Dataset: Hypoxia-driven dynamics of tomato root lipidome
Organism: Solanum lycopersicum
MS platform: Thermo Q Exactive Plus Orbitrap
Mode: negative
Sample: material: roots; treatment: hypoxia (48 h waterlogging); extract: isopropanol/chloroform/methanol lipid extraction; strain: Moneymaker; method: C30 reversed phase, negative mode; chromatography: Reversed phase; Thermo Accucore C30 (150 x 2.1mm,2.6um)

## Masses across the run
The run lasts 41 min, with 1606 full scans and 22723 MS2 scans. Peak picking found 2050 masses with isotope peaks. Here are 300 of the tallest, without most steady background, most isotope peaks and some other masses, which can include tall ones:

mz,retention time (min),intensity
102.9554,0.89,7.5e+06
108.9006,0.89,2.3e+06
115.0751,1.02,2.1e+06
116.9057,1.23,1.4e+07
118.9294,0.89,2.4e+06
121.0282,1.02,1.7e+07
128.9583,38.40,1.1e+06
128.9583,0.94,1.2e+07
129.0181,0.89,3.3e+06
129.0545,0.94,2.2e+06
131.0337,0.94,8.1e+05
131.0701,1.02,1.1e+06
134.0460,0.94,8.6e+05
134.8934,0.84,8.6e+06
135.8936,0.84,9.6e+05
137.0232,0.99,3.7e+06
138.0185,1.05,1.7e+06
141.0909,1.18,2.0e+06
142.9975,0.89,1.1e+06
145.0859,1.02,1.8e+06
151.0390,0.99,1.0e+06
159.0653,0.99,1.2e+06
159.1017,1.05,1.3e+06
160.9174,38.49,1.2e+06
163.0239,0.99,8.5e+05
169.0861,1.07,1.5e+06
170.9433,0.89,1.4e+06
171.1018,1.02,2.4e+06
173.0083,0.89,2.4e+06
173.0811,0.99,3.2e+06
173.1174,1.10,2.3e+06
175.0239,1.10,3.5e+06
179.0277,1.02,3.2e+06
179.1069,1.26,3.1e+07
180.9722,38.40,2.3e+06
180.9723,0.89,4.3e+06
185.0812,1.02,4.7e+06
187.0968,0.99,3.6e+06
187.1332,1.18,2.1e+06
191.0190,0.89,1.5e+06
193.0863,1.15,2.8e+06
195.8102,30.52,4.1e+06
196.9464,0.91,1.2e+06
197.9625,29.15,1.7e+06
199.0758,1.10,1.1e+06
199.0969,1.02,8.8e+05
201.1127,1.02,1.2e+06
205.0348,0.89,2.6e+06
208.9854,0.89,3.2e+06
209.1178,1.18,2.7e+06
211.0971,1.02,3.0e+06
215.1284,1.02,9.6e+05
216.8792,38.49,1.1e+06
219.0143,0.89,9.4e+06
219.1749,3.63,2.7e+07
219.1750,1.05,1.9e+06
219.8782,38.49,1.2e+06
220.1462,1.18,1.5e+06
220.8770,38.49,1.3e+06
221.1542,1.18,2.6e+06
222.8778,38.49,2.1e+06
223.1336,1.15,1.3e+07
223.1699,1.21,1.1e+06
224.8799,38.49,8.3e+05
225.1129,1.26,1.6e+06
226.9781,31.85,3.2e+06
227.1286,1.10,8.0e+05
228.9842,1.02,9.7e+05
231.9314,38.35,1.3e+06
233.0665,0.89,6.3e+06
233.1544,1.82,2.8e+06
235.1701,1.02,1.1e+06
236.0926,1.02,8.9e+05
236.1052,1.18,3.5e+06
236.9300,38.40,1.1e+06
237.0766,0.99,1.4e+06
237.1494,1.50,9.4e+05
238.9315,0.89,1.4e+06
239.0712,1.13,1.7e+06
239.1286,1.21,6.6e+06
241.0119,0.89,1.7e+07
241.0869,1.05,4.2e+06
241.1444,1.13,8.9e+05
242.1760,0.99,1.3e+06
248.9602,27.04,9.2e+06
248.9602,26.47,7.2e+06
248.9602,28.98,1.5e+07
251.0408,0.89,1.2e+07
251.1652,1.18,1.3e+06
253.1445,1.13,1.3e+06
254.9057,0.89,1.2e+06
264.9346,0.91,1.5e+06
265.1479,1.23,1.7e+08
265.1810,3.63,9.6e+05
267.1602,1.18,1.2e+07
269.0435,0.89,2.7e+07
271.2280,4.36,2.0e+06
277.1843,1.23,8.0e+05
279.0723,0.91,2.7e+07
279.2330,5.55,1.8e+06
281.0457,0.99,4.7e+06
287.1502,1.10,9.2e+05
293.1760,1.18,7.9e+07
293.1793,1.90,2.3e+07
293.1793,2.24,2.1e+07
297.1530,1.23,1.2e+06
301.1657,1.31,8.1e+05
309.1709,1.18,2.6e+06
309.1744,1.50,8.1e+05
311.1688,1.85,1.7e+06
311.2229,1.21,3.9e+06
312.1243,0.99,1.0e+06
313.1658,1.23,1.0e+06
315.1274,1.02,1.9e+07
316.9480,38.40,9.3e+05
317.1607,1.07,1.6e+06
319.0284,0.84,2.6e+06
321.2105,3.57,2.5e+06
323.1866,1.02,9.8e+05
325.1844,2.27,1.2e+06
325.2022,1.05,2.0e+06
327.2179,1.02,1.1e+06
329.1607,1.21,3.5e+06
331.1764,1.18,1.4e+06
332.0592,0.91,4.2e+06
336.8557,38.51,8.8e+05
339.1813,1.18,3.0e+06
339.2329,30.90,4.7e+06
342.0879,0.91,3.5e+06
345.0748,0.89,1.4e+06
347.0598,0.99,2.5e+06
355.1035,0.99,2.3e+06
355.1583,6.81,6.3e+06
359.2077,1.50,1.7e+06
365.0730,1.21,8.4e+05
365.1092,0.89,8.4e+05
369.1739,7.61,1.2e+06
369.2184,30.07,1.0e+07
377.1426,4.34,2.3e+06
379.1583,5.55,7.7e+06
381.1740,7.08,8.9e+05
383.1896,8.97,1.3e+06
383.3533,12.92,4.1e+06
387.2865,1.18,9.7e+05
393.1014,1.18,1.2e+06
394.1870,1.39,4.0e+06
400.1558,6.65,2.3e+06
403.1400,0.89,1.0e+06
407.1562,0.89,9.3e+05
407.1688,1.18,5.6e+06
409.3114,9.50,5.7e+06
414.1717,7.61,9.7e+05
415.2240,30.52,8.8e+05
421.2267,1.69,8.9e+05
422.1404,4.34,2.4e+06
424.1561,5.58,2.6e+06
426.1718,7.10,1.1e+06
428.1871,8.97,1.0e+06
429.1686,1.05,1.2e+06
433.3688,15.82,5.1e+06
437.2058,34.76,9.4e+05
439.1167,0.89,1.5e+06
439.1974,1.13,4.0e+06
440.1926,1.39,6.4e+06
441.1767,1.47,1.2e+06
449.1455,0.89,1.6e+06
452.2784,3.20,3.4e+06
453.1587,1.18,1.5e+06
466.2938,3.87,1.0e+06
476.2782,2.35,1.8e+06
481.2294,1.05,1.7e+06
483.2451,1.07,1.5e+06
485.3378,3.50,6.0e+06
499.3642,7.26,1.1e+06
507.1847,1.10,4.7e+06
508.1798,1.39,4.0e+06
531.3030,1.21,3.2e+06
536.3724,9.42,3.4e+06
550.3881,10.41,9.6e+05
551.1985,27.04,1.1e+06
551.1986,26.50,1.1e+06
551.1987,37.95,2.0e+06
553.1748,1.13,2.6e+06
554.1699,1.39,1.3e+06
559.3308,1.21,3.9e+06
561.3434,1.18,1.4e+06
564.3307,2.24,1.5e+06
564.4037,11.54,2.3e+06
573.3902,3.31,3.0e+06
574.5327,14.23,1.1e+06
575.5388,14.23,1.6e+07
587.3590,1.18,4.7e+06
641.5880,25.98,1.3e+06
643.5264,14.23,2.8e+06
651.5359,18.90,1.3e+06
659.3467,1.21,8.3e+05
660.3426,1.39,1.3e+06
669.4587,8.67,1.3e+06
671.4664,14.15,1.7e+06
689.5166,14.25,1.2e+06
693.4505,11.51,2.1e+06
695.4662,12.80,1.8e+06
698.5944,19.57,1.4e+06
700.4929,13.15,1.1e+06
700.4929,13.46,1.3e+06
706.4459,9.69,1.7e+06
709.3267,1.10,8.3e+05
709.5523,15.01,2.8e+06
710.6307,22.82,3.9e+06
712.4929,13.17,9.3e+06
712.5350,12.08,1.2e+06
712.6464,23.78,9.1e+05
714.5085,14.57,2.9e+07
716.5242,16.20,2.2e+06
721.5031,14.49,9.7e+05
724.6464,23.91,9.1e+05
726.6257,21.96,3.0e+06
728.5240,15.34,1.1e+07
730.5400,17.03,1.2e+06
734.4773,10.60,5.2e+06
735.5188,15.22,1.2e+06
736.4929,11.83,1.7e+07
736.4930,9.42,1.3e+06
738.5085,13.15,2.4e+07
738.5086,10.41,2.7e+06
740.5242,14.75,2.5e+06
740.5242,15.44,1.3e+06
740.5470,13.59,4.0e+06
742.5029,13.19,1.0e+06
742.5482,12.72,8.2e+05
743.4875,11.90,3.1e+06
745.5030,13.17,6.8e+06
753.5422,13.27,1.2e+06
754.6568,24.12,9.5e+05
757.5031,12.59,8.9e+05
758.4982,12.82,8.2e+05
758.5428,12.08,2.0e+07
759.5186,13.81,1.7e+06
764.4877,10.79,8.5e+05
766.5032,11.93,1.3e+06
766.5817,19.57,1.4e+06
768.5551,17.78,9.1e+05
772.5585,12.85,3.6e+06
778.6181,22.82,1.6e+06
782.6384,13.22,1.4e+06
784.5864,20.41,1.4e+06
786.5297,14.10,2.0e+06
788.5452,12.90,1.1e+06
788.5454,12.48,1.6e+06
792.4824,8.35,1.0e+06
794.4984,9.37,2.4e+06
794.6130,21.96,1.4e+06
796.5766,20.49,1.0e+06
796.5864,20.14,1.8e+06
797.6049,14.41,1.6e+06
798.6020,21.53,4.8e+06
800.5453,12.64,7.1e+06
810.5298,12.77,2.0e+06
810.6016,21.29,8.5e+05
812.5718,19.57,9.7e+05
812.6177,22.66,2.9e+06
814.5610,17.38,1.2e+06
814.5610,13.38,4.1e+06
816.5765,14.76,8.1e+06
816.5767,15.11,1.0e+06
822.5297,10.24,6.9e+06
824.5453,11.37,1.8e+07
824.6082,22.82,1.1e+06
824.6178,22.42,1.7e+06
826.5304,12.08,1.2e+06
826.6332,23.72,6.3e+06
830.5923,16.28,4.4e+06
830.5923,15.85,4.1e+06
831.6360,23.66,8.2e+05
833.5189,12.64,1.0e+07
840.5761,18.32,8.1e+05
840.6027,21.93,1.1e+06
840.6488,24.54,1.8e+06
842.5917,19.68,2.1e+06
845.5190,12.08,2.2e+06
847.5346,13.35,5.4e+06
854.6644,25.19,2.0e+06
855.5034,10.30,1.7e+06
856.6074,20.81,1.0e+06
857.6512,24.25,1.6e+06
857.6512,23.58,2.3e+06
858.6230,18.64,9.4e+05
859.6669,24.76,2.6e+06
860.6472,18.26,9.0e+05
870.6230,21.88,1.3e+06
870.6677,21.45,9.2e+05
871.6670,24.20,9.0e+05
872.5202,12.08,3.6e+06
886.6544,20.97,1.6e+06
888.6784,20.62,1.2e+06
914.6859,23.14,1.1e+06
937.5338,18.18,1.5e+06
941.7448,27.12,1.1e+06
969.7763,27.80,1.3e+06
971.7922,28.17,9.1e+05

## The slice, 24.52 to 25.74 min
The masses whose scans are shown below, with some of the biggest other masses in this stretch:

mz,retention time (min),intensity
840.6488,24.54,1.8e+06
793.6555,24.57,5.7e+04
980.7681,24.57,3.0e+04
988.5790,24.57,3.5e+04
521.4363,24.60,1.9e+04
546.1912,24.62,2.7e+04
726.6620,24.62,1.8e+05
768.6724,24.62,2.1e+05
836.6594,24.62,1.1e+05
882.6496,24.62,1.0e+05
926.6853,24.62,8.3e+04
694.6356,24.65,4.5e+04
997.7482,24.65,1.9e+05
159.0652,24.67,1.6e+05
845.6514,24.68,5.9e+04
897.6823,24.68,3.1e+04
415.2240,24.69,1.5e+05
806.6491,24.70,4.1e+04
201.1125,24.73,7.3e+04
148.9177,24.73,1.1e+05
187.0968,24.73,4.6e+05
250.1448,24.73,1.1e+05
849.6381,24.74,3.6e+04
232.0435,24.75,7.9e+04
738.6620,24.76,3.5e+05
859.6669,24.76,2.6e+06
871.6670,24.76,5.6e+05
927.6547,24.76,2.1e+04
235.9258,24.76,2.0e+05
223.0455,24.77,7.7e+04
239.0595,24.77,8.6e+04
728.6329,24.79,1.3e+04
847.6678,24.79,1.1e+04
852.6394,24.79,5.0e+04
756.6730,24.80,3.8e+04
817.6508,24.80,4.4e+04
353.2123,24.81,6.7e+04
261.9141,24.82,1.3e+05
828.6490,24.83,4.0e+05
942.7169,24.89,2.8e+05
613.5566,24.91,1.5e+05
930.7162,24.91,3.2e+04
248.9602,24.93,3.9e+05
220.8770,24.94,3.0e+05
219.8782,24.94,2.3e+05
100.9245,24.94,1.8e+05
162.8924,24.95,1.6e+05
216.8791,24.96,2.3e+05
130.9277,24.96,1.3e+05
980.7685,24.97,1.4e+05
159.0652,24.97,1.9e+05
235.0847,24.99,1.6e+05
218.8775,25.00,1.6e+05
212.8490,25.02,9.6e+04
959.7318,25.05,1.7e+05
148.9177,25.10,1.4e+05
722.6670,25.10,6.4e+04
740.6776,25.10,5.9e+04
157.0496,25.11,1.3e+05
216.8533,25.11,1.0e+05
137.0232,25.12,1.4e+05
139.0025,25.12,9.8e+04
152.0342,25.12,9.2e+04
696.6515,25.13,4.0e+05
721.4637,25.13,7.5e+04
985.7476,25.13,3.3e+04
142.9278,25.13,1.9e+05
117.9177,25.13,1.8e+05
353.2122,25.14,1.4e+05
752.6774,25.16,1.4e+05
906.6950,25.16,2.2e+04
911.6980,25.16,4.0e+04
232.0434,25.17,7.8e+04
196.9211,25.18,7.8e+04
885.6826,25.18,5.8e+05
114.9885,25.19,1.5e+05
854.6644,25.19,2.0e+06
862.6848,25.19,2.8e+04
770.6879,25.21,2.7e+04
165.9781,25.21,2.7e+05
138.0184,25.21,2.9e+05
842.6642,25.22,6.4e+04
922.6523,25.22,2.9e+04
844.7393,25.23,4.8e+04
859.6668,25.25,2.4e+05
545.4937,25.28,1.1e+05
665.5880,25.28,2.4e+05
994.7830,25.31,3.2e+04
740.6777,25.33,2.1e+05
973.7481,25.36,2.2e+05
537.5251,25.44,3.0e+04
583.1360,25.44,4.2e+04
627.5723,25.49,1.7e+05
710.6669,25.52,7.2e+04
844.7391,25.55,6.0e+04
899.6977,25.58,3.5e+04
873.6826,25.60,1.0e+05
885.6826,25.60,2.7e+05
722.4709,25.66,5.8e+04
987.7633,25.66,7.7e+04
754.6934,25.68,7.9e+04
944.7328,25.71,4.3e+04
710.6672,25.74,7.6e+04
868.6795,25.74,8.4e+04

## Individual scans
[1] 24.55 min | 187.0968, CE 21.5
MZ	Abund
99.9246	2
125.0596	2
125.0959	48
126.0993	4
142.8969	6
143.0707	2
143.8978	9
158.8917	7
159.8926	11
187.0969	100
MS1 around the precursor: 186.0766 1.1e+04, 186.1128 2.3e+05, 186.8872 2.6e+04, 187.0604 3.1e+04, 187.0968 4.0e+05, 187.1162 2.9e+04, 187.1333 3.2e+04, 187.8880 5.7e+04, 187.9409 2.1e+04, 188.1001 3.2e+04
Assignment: Likely inorganic or metal-containing ion. This scan alone may not settle the call.

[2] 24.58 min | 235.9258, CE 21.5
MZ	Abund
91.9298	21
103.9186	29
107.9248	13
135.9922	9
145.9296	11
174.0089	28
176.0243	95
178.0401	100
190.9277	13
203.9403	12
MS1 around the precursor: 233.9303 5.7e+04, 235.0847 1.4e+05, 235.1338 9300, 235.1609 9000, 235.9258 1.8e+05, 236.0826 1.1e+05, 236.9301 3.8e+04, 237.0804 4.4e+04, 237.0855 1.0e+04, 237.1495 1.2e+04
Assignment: Likely inorganic or metal-containing ion.

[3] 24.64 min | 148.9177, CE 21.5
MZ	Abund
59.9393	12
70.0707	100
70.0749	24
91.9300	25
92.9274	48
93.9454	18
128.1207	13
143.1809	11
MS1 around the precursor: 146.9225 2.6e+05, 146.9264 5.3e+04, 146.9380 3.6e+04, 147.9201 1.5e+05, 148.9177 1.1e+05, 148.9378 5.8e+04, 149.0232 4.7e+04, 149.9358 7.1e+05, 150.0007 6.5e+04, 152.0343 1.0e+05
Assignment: Likely inorganic or metal-containing ion.

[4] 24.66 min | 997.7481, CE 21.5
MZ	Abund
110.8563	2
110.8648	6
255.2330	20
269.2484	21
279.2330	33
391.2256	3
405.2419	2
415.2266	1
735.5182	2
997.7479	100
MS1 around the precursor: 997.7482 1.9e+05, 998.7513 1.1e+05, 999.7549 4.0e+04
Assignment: Ion C57H106O11P-, likely [M-H]- of C57H107O11P; structure open.
Ranked candidates for C57H107O11P [M-H]-: CCCCCC=CCC=CCCCCCCCC(=O)OC(COC(=O)CCCCCCCCCCCCCCC)COP(=O)(O)OCC(O)COC(=O)CCCCCCCCCCCCCCCC (in silico) 0.12 | CCCCCC=CCC=CCCCCCCCC(=O)OC(COC(=O)CCCCCCCCCCCCCCCC)COP(=O)(O)OCC(O)COC(=O)CCCCCCCCCCCCCCC (in silico) 0.05 | CCCCCC=CCC=CCCCCCCCC(=O)OC(COC(=O)CCCCCCCCCCCCCCCC)COP(=O)(O)OCC(CO)OC(=O)CCCCCCCCCCCCCCC (in silico) 0.03 | other 0.80
Annotated peaks: 997.7479 C57H106O11P- (precursor) | 735.5182 C39H76O10P- | 405.2419 C20H38O6P- | 391.2256 C19H36O6P- | 279.2330 C18H31O2- | 269.2484 C17H33O2- | 255.2330 C16H31O2-

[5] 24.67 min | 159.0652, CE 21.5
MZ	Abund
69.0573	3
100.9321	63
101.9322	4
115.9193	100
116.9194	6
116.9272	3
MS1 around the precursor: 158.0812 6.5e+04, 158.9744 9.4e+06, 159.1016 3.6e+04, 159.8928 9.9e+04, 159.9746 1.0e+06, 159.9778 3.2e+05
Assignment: Likely inorganic or metal-containing ion. The spectrum may be mixed.

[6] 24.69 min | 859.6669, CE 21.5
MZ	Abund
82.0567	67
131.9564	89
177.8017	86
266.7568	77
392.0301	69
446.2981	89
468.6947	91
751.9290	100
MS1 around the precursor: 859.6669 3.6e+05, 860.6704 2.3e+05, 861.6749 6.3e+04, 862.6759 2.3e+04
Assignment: Tentative composition C52H91O9-. This scan alone may not settle the call. Some main peaks are unassigned, so the spectrum may be mixed.

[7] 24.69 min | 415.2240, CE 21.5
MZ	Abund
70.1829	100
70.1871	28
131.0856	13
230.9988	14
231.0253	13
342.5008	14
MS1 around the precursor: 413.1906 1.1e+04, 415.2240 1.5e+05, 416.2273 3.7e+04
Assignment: Tentative composition C23H31N2O5-. Another ion of the same compound would help confirm this. Some main peaks are unassigned, so the spectrum may be mixed.

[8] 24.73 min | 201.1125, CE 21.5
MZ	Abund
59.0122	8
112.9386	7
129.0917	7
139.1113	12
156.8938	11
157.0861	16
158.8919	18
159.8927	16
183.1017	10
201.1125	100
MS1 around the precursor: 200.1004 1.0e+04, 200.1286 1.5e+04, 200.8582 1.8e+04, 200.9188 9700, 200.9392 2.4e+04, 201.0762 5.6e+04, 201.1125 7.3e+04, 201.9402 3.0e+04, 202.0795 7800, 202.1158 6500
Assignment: The ion is C10H17O4-. The spectrum may be mixed.

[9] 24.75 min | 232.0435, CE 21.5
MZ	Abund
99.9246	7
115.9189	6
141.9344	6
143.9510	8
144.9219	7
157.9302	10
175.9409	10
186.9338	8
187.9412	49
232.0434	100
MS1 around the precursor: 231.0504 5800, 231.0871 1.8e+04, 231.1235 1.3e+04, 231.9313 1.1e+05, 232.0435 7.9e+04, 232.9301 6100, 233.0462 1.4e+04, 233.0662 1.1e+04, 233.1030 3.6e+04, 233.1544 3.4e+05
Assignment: Likely inorganic or metal-containing ion. The spectrum may be mixed.

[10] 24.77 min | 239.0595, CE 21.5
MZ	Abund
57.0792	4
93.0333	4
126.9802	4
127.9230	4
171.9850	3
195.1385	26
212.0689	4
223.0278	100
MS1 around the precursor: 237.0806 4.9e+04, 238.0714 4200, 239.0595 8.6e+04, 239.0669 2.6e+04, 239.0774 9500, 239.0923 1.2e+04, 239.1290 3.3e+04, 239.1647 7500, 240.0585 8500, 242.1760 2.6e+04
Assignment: Candidate ion formulas, none certain: C8H15O6S-, score 0.36; C11H12ClN2O2-, score 0.10. The spectrum may be mixed.

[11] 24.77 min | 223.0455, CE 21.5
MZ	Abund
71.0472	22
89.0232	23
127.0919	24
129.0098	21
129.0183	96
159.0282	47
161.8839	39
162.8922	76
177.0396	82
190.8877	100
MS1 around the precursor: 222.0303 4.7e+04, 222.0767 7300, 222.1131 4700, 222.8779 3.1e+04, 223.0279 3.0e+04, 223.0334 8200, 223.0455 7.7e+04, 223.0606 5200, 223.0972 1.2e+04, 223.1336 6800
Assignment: Likely inorganic or metal-containing ion. The spectrum may be mixed.

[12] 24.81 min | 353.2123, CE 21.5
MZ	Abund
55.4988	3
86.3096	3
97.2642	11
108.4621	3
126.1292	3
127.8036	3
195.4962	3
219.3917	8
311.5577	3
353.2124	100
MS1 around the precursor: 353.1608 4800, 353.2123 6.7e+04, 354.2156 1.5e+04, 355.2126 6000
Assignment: Tentative composition C23H29O3-. This scan alone may not settle the call.

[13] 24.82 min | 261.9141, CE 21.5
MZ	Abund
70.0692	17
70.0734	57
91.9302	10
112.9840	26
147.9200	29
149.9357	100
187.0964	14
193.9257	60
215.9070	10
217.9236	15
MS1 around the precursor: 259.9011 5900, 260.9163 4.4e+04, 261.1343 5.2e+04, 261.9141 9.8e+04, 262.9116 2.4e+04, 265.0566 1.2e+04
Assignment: Likely inorganic or metal-containing ion.

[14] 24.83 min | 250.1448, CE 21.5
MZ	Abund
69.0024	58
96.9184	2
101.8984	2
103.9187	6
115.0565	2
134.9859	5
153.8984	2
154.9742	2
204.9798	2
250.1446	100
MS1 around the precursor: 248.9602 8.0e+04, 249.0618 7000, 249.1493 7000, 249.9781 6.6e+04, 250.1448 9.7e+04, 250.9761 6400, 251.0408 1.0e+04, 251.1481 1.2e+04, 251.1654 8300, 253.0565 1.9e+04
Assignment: Likely inorganic or metal-containing ion. This scan alone may not settle the call.

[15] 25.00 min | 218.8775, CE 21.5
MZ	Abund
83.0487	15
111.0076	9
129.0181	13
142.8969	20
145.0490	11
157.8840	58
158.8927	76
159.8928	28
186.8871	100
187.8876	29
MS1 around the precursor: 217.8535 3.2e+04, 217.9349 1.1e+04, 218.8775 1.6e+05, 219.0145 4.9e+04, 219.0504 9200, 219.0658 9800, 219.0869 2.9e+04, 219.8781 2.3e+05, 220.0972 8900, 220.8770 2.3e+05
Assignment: Likely inorganic or metal-containing ion.

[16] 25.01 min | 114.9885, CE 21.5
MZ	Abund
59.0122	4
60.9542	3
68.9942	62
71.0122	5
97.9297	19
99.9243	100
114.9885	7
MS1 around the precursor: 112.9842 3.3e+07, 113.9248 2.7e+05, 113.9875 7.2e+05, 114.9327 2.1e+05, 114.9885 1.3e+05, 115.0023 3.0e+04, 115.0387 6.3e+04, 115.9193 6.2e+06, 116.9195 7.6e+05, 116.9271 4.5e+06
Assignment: Likely inorganic or metal-containing ion. This scan alone may not settle the call. The spectrum may be mixed.

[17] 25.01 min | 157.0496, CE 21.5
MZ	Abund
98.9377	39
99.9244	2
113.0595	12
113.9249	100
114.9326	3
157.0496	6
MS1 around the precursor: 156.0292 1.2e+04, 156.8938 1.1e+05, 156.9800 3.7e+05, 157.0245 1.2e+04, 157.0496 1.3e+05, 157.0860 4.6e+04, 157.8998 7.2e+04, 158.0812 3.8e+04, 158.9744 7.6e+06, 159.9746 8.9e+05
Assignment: Likely inorganic or metal-containing ion. The spectrum may be mixed.

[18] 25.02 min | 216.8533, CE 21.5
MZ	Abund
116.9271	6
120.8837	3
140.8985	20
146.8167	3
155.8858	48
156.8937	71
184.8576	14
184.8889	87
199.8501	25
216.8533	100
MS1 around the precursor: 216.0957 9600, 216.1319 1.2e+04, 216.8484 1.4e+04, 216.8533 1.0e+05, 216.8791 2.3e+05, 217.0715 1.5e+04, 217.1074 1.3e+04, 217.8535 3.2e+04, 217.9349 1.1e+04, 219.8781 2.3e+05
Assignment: Likely inorganic or metal-containing ion. The spectrum may be mixed.

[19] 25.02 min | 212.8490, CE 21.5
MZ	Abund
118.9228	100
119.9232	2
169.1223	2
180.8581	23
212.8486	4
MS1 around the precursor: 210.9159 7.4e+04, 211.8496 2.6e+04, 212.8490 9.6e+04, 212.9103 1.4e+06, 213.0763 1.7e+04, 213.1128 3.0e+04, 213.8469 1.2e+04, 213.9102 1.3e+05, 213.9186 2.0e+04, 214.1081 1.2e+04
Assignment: Likely inorganic or metal-containing ion. The spectrum may be mixed.

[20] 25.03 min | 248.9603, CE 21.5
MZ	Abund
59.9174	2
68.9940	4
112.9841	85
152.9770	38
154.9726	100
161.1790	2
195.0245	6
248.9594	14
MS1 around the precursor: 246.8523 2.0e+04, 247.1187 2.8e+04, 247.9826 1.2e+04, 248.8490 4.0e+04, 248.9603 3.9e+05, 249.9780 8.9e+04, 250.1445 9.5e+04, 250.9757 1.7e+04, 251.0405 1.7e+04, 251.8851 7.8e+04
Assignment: Likely inorganic or metal-containing ion.

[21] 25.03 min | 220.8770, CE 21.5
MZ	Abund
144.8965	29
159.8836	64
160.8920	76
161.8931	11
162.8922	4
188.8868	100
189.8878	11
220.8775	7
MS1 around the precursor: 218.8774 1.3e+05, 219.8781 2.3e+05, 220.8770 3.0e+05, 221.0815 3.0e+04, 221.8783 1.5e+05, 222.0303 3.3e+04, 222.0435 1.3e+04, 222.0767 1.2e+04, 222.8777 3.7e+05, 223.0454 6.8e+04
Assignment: Likely inorganic or metal-containing ion.

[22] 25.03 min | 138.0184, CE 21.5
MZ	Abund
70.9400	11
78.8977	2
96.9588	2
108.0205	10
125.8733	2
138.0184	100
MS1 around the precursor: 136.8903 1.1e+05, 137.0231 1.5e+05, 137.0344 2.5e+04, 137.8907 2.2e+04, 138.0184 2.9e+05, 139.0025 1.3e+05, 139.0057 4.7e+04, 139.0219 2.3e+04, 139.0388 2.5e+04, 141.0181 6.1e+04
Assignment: Likely inorganic or metal-containing ion.

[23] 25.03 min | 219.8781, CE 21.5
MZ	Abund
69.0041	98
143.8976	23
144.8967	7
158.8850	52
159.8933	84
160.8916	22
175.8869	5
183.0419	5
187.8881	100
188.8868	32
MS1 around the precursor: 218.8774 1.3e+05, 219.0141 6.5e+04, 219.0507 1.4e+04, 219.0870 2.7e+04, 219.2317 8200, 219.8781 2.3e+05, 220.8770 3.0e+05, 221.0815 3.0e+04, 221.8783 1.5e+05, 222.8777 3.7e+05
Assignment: Likely inorganic or metal-containing ion.

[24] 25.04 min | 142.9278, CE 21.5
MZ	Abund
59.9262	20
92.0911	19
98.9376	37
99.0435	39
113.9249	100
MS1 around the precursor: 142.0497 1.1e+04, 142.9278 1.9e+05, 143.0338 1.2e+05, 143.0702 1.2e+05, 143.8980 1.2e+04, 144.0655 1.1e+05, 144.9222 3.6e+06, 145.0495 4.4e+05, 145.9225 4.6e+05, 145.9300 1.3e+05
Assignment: Likely inorganic or metal-containing ion. The spectrum may be mixed.

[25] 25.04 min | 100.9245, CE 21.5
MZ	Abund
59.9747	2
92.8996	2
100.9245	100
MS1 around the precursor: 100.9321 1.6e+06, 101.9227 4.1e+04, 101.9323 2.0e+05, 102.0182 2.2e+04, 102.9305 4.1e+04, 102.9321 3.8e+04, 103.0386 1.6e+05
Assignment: Likely inorganic or metal-containing ion. This scan alone may not settle the call. The spectrum may be mixed.

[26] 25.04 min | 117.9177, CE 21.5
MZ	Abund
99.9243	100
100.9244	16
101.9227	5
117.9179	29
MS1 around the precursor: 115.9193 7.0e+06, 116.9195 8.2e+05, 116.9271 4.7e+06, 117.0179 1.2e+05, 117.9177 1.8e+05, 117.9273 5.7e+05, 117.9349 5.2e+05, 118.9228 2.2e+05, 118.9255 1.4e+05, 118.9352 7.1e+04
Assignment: Likely inorganic or metal-containing ion. This scan alone may not settle the call. The spectrum may be mixed.

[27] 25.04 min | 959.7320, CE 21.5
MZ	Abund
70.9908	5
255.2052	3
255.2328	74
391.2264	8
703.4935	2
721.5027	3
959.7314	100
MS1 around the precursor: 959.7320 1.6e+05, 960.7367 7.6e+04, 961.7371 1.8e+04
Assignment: [M-H]- of C54H105O11P; probably CCCCCCCCCCCCCCCC(=O)OCC(COP(=O)(O)OCC(CO)OC(=O)CCCCCCCCCCCCCCC)OC(=O)CCCCCCCCCCCCCCC or a near isomer. Class: Glycerophospholipids.
Annotated peaks: 959.7314 C54H104O11P- (precursor) | 391.2264 C19H36O6P- | 255.2328 C16H31O2-

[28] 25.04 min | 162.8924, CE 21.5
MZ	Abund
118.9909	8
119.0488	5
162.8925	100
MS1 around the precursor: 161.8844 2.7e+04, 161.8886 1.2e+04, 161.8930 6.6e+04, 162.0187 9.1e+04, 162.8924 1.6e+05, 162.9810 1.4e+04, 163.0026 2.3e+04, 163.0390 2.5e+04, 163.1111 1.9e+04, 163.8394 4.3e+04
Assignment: Likely inorganic or metal-containing ion. This scan alone may not settle the call.

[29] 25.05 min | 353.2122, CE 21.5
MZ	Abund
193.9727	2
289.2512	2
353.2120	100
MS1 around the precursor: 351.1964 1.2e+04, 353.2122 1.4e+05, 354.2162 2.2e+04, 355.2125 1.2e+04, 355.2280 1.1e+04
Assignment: Tentative composition C23H29O3-. This scan alone may not settle the call.

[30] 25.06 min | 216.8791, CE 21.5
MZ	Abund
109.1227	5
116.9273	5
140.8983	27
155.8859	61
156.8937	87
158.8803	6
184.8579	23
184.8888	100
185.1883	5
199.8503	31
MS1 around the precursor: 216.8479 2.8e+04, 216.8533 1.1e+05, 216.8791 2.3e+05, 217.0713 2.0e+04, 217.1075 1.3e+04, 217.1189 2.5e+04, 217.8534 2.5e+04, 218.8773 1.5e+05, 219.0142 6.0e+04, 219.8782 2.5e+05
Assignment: Likely inorganic or metal-containing ion.

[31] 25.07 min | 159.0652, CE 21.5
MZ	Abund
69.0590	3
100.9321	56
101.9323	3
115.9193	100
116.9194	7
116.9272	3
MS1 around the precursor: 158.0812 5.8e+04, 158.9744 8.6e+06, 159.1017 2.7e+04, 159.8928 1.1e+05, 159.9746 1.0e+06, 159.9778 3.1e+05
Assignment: Likely inorganic or metal-containing ion. The spectrum may be mixed.

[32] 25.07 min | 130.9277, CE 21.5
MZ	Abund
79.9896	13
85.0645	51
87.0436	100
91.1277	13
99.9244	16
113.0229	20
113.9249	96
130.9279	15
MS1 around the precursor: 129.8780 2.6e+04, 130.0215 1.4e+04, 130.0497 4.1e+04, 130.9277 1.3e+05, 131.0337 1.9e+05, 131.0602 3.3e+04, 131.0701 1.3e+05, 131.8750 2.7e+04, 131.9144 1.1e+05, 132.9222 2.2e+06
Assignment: Likely inorganic or metal-containing ion. The spectrum may be mixed.

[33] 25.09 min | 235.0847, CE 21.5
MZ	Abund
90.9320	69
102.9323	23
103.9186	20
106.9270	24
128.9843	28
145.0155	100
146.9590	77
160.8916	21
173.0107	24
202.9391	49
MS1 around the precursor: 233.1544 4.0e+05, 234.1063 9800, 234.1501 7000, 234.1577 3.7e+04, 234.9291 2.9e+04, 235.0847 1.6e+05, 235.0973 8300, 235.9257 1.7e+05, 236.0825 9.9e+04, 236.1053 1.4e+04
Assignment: Likely inorganic or metal-containing ion. This scan alone may not settle the call.

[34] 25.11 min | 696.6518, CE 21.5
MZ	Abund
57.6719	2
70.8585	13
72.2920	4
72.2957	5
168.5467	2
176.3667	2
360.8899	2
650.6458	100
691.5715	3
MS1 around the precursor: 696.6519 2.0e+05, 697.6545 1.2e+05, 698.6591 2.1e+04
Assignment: The ion is C43H86NO5-. Class: Sphingolipids.
Annotated peaks: 650.6458 C42H84NO3- loss of CH2O2

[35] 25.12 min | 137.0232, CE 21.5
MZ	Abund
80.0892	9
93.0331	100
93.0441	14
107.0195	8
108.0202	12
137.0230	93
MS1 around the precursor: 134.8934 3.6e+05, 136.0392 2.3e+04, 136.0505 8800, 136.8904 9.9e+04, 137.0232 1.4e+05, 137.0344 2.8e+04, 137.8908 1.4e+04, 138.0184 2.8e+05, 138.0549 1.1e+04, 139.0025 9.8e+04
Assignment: Likely inorganic or metal-containing ion. This scan alone may not settle the call.

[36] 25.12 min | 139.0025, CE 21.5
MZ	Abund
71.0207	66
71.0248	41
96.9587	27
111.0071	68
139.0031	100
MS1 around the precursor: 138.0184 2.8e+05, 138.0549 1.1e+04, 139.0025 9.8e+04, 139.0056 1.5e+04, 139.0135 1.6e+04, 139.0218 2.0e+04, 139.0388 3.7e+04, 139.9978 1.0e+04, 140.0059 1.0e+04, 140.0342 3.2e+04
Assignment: Likely inorganic or metal-containing ion. This scan alone may not settle the call.

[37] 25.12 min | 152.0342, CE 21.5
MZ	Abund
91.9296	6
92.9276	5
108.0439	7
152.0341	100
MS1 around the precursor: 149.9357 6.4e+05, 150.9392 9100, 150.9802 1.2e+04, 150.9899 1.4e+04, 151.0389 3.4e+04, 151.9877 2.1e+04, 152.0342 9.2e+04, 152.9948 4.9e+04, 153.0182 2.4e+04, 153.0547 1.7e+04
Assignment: Likely inorganic or metal-containing ion. This scan alone may not settle the call.

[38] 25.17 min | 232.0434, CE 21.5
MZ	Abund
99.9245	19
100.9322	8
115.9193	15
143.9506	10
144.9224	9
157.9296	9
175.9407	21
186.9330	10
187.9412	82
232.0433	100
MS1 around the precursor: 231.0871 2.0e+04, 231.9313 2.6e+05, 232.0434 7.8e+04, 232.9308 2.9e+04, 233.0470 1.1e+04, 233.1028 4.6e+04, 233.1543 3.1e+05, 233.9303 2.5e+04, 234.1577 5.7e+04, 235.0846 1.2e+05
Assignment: Likely inorganic or metal-containing ion. The spectrum may be mixed.

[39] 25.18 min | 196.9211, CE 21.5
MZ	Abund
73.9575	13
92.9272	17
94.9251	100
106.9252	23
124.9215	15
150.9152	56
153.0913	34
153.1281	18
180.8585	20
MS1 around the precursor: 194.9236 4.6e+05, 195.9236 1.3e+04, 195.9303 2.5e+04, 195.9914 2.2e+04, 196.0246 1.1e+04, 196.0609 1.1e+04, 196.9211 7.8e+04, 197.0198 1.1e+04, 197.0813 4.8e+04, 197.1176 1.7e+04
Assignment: Likely inorganic or metal-containing ion. The spectrum may be mixed.

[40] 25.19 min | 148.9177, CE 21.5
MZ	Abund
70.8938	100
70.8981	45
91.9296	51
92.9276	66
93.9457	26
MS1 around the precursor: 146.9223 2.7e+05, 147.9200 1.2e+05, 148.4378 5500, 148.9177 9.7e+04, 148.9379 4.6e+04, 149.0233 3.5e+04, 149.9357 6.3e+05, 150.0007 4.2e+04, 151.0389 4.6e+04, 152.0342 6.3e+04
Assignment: Likely inorganic or metal-containing ion.

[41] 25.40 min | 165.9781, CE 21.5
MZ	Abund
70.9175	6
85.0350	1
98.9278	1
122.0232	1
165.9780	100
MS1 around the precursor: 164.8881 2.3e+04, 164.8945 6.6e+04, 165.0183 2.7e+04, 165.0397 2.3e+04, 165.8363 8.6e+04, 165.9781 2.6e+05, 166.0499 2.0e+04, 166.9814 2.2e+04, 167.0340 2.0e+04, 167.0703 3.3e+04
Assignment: Likely inorganic or metal-containing ion.

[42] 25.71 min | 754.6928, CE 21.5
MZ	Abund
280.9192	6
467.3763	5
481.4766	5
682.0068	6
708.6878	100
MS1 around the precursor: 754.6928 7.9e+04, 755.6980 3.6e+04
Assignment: The ion is C46H92NO6-. Class: Sphingolipids.
Annotated peaks: 708.6878 C45H90NO4- loss of CH2O2

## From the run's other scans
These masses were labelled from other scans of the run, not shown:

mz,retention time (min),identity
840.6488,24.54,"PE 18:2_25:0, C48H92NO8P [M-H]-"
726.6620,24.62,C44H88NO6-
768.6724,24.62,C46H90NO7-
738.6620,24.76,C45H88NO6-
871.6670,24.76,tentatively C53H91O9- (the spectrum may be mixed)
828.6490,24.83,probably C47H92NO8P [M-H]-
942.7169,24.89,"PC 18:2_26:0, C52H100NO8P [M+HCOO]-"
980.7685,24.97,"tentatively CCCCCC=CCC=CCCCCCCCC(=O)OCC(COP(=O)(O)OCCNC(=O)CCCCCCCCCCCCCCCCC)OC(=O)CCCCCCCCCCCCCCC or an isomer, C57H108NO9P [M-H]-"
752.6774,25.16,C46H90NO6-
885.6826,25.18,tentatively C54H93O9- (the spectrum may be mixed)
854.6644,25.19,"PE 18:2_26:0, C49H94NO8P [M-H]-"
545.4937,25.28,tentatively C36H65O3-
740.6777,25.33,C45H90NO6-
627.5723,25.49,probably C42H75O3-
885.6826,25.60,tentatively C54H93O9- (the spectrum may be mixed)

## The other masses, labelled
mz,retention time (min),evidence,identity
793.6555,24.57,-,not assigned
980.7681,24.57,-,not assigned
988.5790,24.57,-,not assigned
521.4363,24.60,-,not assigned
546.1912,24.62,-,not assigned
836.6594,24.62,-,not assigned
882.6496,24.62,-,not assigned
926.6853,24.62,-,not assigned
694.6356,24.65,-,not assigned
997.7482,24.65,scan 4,probably C57H107O11P [M-H]-
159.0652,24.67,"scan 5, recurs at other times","probably an inorganic or metal-containing ion (perhaps background, or a peak's tail)"
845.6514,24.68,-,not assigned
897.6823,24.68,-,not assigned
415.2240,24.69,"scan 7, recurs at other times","tentatively C23H31N2O5- (the spectrum may be mixed) (perhaps background, or a peak's tail)"
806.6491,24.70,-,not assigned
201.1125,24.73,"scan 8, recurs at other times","probably C10H17O4- (the spectrum may be mixed) (perhaps background, or a peak's tail)"
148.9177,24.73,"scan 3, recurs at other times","probably an inorganic or metal-containing ion (perhaps background, or a peak's tail)"
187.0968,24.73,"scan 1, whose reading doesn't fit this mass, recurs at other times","not assigned (perhaps background, or a peak's tail)"
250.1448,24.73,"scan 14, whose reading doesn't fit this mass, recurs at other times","not assigned (perhaps background, or a peak's tail)"
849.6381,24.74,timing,probably [M+Cl]- of the molecule that gives 859.6669 (tentatively C51H90O7)
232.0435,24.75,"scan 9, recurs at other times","probably an inorganic or metal-containing ion (perhaps background, or a peak's tail)"
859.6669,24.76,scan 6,"tentatively C52H91O9- (the spectrum may be mixed), which with 849.6381 and 927.6547 fits [M+HCOO]- of C51H90O7"
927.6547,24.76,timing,probably [M+HCOO+HCOONa]- of the molecule that gives 859.6669 (tentatively C51H90O7)
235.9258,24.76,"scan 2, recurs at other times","probably an inorganic or metal-containing ion (perhaps background, or a peak's tail)"
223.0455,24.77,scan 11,probably an inorganic or metal-containing ion
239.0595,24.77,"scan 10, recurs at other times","not assigned (perhaps background, or a peak's tail)"
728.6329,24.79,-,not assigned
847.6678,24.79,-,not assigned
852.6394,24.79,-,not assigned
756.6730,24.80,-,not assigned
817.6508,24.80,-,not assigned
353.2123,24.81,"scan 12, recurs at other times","tentatively C23H29O3- (perhaps background, or a peak's tail)"
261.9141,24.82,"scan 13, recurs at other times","probably an inorganic or metal-containing ion (perhaps background, or a peak's tail)"
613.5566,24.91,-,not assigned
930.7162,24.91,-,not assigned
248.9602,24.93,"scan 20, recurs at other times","probably an inorganic or metal-containing ion (perhaps background, or a peak's tail)"
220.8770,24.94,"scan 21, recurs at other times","probably an inorganic or metal-containing ion (perhaps background, or a peak's tail)"
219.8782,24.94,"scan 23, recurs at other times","probably an inorganic or metal-containing ion (perhaps background, or a peak's tail)"
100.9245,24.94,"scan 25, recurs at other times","probably an inorganic or metal-containing ion (perhaps background, or a peak's tail)"
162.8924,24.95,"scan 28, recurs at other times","probably an inorganic or metal-containing ion (perhaps background, or a peak's tail)"
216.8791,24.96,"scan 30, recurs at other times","probably an inorganic or metal-containing ion (perhaps background, or a peak's tail)"
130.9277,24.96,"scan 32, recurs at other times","probably an inorganic or metal-containing ion (perhaps background, or a peak's tail)"
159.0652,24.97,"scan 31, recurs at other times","probably an inorganic or metal-containing ion (perhaps background, or a peak's tail)"
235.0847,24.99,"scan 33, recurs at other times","probably an inorganic or metal-containing ion (perhaps background, or a peak's tail)"
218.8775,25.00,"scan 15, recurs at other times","probably an inorganic or metal-containing ion (perhaps background, or a peak's tail)"
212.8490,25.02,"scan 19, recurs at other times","probably an inorganic or metal-containing ion (perhaps background, or a peak's tail)"
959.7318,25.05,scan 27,"likely CCCCCCCCCCCCCCCC(=O)OCC(COP(=O)(O)OCC(CO)OC(=O)CCCCCCCCCCCCCCC)OC(=O)CCCCCCCCCCCCCCC or an isomer, C54H105O11P [M-H]-"
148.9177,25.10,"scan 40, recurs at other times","probably an inorganic or metal-containing ion (perhaps background, or a peak's tail)"
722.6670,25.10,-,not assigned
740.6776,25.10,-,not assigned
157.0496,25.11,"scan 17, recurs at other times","probably an inorganic or metal-containing ion (perhaps background, or a peak's tail)"
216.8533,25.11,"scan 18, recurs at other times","probably an inorganic or metal-containing ion (perhaps background, or a peak's tail)"
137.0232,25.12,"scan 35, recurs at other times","probably an inorganic or metal-containing ion (perhaps background, or a peak's tail)"
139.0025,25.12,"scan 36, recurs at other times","probably an inorganic or metal-containing ion (perhaps background, or a peak's tail)"
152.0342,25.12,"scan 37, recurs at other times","probably an inorganic or metal-containing ion (perhaps background, or a peak's tail)"
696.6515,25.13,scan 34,C43H86NO5-
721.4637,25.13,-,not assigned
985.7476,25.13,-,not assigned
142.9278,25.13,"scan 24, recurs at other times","probably an inorganic or metal-containing ion (perhaps background, or a peak's tail)"
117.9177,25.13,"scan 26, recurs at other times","probably an inorganic or metal-containing ion (perhaps background, or a peak's tail)"
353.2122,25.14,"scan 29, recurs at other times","tentatively C23H29O3- (perhaps background, or a peak's tail)"
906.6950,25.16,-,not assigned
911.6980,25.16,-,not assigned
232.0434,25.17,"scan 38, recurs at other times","probably an inorganic or metal-containing ion (perhaps background, or a peak's tail)"
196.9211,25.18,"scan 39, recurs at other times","probably an inorganic or metal-containing ion (perhaps background, or a peak's tail)"
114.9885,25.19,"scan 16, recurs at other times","probably an inorganic or metal-containing ion (perhaps background, or a peak's tail)"
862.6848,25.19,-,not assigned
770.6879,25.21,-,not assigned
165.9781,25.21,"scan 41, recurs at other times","probably an inorganic or metal-containing ion (perhaps background, or a peak's tail)"
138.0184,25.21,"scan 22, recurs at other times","probably an inorganic or metal-containing ion (perhaps background, or a peak's tail)"
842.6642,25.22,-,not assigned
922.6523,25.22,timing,probably [M-H+HCOONa]- of the molecule that gives 854.6644 (PE 18:2_26:0)
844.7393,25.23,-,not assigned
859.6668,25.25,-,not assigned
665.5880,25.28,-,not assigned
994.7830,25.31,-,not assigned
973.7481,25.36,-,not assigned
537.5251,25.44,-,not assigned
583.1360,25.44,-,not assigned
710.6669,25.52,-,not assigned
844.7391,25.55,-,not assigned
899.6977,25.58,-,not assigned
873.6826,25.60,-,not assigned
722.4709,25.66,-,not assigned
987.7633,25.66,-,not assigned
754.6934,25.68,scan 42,C46H92NO6-
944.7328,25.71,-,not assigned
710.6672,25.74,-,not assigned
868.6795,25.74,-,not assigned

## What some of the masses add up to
- At 24.76 min, 3 masses probably come from one molecule, C51H90O7: 859.6669 [M+HCOO]-, 849.6381 [M+Cl]- and 927.6547 [M+HCOO+HCOONa]-.
- At 25.19 min, 2 masses probably come from one molecule, PE 18:2_26:0 (C49H94NO8P): 854.6644 [M-H]- and 922.6523 [M-H+HCOONa]-.